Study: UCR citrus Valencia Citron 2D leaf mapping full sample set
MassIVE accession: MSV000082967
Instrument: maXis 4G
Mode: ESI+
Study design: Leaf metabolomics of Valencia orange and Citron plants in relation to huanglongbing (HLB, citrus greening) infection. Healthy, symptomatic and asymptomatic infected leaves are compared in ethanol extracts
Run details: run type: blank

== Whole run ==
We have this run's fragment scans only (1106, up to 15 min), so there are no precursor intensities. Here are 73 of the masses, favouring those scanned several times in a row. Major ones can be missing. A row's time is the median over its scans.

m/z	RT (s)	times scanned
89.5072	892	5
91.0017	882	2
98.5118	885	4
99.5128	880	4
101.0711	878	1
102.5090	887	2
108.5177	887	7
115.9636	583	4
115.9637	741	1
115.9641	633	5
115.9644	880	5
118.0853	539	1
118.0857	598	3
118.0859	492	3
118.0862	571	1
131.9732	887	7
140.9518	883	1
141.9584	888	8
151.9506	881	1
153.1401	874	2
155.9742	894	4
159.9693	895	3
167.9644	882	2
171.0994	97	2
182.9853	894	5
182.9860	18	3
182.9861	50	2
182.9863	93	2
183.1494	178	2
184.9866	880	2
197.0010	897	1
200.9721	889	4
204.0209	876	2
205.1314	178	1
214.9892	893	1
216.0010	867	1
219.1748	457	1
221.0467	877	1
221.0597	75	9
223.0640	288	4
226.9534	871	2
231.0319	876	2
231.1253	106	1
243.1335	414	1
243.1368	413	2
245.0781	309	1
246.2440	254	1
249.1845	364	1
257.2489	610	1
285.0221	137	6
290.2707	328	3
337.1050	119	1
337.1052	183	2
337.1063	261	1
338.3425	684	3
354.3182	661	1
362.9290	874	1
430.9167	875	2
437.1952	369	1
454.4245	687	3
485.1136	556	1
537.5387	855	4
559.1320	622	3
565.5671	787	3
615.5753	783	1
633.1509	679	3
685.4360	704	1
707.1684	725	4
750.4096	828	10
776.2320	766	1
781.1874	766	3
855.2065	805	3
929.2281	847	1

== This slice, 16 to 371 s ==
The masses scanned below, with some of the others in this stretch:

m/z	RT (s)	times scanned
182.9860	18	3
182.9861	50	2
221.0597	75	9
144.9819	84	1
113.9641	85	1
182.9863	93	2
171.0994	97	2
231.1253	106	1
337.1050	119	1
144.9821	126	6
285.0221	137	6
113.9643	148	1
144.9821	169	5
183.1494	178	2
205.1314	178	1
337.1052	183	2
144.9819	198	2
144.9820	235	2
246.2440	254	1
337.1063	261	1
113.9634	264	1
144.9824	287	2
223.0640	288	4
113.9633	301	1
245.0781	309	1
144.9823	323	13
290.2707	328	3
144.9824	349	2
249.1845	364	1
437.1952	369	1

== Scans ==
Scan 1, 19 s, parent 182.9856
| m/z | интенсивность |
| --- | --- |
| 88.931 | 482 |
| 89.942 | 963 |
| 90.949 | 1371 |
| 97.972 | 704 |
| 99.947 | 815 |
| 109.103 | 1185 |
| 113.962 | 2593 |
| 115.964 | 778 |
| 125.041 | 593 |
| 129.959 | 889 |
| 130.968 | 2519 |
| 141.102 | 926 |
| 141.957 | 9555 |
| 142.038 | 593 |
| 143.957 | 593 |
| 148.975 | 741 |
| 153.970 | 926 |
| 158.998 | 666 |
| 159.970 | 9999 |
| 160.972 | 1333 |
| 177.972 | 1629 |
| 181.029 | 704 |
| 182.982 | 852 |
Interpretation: Reads as inorganic or metal-containing ion.

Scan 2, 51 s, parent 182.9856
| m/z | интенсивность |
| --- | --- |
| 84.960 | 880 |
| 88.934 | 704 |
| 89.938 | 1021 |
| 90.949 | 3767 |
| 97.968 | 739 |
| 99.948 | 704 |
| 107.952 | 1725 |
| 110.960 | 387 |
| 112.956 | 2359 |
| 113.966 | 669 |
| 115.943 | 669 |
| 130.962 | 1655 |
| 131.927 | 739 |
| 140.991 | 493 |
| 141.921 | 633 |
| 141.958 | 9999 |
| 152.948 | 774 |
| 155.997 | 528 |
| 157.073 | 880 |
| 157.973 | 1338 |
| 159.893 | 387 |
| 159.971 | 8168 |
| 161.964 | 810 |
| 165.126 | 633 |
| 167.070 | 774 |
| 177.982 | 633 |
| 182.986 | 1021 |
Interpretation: Reads as inorganic or metal-containing ion.

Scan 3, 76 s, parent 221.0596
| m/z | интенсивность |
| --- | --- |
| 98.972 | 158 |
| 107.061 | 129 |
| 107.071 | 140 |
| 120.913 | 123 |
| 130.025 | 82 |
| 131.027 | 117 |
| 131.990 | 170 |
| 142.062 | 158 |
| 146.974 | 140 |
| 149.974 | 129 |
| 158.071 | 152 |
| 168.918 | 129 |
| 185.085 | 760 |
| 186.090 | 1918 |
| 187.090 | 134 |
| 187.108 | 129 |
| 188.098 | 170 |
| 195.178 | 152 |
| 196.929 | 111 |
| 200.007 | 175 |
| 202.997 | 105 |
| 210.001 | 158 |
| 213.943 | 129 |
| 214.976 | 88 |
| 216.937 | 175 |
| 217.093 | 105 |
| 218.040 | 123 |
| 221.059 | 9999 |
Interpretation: Ion C10H10ClN4+, likely [M+H]+ of C10H9ClN4; structure open. A better scan would help confirm this.
Peak formulas, by exact mass: 221.059: C10H10ClN4+ (precursor); 158.071: C9H8N3+ (CH2ClN lost); 107.061: C6H7N2+

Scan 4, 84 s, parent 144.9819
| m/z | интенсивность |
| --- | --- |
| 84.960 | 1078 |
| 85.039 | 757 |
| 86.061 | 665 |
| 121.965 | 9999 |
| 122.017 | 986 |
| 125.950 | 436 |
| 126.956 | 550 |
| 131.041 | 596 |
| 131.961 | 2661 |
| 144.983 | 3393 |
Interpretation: Reads as inorganic or metal-containing ion.

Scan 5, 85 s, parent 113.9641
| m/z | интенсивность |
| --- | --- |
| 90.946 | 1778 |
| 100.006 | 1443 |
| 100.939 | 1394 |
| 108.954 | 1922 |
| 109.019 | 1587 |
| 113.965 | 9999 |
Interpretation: Reads as inorganic or metal-containing ion. A better scan would help confirm this.

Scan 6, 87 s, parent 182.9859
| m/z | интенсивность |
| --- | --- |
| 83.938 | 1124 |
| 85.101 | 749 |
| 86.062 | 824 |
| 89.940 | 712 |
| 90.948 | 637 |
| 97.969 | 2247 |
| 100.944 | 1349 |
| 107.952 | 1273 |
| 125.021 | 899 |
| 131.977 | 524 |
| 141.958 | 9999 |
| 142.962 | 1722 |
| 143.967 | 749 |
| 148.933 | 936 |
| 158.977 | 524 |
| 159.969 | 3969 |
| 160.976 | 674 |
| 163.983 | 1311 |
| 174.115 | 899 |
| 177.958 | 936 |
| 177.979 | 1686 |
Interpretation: Best ion formula, uncertain: C9H4NaOS+. A better scan would help confirm this. Some main peaks are unassigned, so the spectrum may be mixed.

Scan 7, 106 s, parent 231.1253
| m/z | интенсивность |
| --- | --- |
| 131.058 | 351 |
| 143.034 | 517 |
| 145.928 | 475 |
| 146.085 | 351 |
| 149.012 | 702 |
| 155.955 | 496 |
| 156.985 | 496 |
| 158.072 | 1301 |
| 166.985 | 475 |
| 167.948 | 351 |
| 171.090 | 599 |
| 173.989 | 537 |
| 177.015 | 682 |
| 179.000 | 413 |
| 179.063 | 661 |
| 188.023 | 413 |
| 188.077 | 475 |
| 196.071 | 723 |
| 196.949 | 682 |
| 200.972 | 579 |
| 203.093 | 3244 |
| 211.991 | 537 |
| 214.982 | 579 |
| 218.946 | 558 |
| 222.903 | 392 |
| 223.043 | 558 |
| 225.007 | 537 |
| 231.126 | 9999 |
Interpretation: Best ion formula, uncertain: C12H15N4O+. A better scan would help confirm this.

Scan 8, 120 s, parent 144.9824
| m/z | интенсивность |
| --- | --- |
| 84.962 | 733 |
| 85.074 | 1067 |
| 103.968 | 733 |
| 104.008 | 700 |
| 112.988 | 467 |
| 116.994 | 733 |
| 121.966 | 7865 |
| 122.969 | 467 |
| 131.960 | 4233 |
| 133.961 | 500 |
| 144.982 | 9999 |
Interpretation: Reads as inorganic or metal-containing ion.

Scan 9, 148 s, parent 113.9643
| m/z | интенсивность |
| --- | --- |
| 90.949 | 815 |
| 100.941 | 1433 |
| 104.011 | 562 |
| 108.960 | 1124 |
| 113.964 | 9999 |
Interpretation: Probably not a sample metabolite as such: iron adduct ion, FeC2H4NO+. A better scan would help confirm this.

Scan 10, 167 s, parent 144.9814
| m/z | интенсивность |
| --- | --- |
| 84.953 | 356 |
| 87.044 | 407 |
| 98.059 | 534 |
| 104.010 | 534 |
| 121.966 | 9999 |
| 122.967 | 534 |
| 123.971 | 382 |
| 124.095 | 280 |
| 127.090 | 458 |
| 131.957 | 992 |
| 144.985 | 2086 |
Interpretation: Best ion formula, uncertain: C2H7ClO3P+. A better scan would help confirm this. Some main peaks are unassigned, so the spectrum may be mixed.

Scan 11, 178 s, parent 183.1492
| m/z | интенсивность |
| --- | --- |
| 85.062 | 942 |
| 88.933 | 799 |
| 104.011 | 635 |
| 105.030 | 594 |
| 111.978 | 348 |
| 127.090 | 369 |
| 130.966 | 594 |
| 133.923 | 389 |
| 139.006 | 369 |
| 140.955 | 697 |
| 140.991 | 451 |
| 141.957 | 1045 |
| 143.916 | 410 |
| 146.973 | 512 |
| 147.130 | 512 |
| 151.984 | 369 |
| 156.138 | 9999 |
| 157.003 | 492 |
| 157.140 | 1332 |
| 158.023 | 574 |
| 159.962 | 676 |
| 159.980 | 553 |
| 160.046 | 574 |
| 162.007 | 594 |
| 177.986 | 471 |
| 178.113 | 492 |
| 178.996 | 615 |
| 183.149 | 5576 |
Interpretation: Best ion formula, uncertain: C10H19N2O+.
Peak formulas, by exact mass: 183.149: C10H19N2O+ (precursor); 156.138: C9H18NO+ (HCN lost)

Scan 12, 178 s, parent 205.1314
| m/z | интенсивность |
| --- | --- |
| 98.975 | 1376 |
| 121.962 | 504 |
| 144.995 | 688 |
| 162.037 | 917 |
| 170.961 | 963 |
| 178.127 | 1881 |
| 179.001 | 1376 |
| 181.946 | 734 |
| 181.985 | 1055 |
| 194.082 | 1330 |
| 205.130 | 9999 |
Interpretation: Composition C10H18N2NaO+; not identified further. A better scan would help confirm this.

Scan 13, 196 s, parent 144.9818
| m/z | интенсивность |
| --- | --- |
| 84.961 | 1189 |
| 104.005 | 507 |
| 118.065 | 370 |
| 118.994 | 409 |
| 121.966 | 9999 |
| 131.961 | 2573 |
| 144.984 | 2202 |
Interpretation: Reads as inorganic or metal-containing ion.

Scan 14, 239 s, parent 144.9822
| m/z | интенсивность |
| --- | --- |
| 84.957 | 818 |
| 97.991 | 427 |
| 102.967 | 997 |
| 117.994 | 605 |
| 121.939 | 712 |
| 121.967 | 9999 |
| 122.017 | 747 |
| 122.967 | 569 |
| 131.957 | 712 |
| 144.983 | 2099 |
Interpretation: Best ion formula, uncertain: C5H2N2NaS+. A better scan would help confirm this. Some main peaks are unassigned, so the spectrum may be mixed.

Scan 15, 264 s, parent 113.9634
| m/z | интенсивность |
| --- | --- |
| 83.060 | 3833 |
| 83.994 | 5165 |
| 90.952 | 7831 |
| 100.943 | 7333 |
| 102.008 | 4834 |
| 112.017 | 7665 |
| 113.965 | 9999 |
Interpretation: Reads as inorganic or metal-containing ion. A better scan would help confirm this.

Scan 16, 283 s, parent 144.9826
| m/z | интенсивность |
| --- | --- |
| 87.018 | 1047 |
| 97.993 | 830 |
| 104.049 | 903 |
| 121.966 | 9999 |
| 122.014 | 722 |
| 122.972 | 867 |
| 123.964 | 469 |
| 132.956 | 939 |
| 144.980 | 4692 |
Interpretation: Best ion formula, uncertain: C5H2N2NaS+. A better scan would help confirm this. Some main peaks are unassigned, so the spectrum may be mixed.

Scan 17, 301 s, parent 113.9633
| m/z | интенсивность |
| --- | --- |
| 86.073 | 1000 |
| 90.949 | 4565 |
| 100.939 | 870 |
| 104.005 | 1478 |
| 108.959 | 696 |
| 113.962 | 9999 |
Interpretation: Reads as inorganic or metal-containing ion. A better scan would help confirm this.

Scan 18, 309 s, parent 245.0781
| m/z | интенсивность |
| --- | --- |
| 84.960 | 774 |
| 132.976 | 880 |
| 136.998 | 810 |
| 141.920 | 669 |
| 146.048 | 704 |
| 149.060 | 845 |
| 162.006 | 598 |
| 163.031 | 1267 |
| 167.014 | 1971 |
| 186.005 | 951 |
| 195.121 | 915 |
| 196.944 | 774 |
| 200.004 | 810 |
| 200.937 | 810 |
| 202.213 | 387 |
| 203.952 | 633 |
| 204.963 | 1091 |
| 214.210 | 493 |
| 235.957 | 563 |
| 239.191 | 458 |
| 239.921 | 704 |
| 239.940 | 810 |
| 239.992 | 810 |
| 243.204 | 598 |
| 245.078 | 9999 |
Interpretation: Best ion formula, uncertain: C12H14NaO4+. A better scan would help confirm this.

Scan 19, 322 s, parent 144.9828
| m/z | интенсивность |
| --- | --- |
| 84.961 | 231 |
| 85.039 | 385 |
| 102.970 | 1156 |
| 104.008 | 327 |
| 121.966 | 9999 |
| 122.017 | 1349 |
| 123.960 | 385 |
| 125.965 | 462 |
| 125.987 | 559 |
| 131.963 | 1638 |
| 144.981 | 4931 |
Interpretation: Best ion formula, uncertain: C5H2N2NaS+. A better scan would help confirm this. Some main peaks are unassigned, so the spectrum may be mixed.

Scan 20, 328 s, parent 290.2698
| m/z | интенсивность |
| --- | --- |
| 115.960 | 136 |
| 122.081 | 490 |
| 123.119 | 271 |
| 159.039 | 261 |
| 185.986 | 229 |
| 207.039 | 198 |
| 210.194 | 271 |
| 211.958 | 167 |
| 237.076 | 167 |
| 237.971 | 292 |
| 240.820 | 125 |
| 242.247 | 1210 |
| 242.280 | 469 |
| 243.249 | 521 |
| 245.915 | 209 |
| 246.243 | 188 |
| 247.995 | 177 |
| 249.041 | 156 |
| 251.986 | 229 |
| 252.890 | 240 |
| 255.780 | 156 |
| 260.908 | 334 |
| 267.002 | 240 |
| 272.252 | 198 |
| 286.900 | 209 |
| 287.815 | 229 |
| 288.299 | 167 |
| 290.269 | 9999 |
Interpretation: Best ion formula, uncertain: C16H36NO3+. A better scan would help confirm this.

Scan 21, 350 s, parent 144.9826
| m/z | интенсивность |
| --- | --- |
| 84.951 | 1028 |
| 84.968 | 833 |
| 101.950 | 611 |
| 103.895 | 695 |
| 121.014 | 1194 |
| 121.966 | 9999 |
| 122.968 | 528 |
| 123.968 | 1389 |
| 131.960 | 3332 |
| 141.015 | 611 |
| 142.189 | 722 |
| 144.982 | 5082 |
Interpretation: Reads as inorganic or metal-containing ion.

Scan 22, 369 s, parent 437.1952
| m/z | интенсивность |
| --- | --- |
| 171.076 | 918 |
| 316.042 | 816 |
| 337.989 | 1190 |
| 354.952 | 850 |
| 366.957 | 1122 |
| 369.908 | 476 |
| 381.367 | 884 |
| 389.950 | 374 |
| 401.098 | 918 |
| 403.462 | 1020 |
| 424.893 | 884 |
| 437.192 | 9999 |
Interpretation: Best ion formula, uncertain: C24H30NaO6+. This ion alone may not settle the call.

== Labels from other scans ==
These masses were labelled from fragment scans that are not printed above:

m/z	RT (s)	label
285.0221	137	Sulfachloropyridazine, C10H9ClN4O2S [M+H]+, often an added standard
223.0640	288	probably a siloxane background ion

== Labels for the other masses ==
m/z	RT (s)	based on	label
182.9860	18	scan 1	probably an inorganic or metal-containing ion
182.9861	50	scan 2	probably an inorganic or metal-containing ion
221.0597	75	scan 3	probably C10H9ClN4 [M+H]+
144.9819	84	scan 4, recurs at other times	probably an inorganic or metal-containing ion (perhaps background, or a peak's tail)
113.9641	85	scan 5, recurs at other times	probably an inorganic or metal-containing ion (perhaps background, or a peak's tail)
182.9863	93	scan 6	tentatively C9H4NaOS+ (the spectrum may be mixed)
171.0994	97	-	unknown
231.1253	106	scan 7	tentatively C12H15N4O+
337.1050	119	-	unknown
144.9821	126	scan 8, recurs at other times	probably an inorganic or metal-containing ion (perhaps background, or a peak's tail)
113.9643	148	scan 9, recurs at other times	probably an iron adduct ion (perhaps background, or a peak's tail)
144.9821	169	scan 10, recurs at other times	tentatively C2H7ClO3P+ (the spectrum may be mixed) (perhaps background, or a peak's tail)
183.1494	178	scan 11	tentatively C10H19N2O+
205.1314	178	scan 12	probably C10H18N2NaO+
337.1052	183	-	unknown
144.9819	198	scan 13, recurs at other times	probably an inorganic or metal-containing ion (perhaps background, or a peak's tail)
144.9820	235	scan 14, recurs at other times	tentatively C5H2N2NaS+ (the spectrum may be mixed) (perhaps background, or a peak's tail)
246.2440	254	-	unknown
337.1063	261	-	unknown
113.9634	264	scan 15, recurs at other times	probably an inorganic or metal-containing ion (perhaps background, or a peak's tail)
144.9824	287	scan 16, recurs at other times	tentatively C5H2N2NaS+ (the spectrum may be mixed) (perhaps background, or a peak's tail)
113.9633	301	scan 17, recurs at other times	probably an inorganic or metal-containing ion (perhaps background, or a peak's tail)
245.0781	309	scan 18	tentatively C12H14NaO4+
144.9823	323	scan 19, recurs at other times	tentatively C5H2N2NaS+ (the spectrum may be mixed) (perhaps background, or a peak's tail)
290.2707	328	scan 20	tentatively C16H36NO3+
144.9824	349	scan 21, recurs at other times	probably an inorganic or metal-containing ion (perhaps background, or a peak's tail)
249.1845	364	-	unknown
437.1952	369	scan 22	tentatively C24H30NaO6+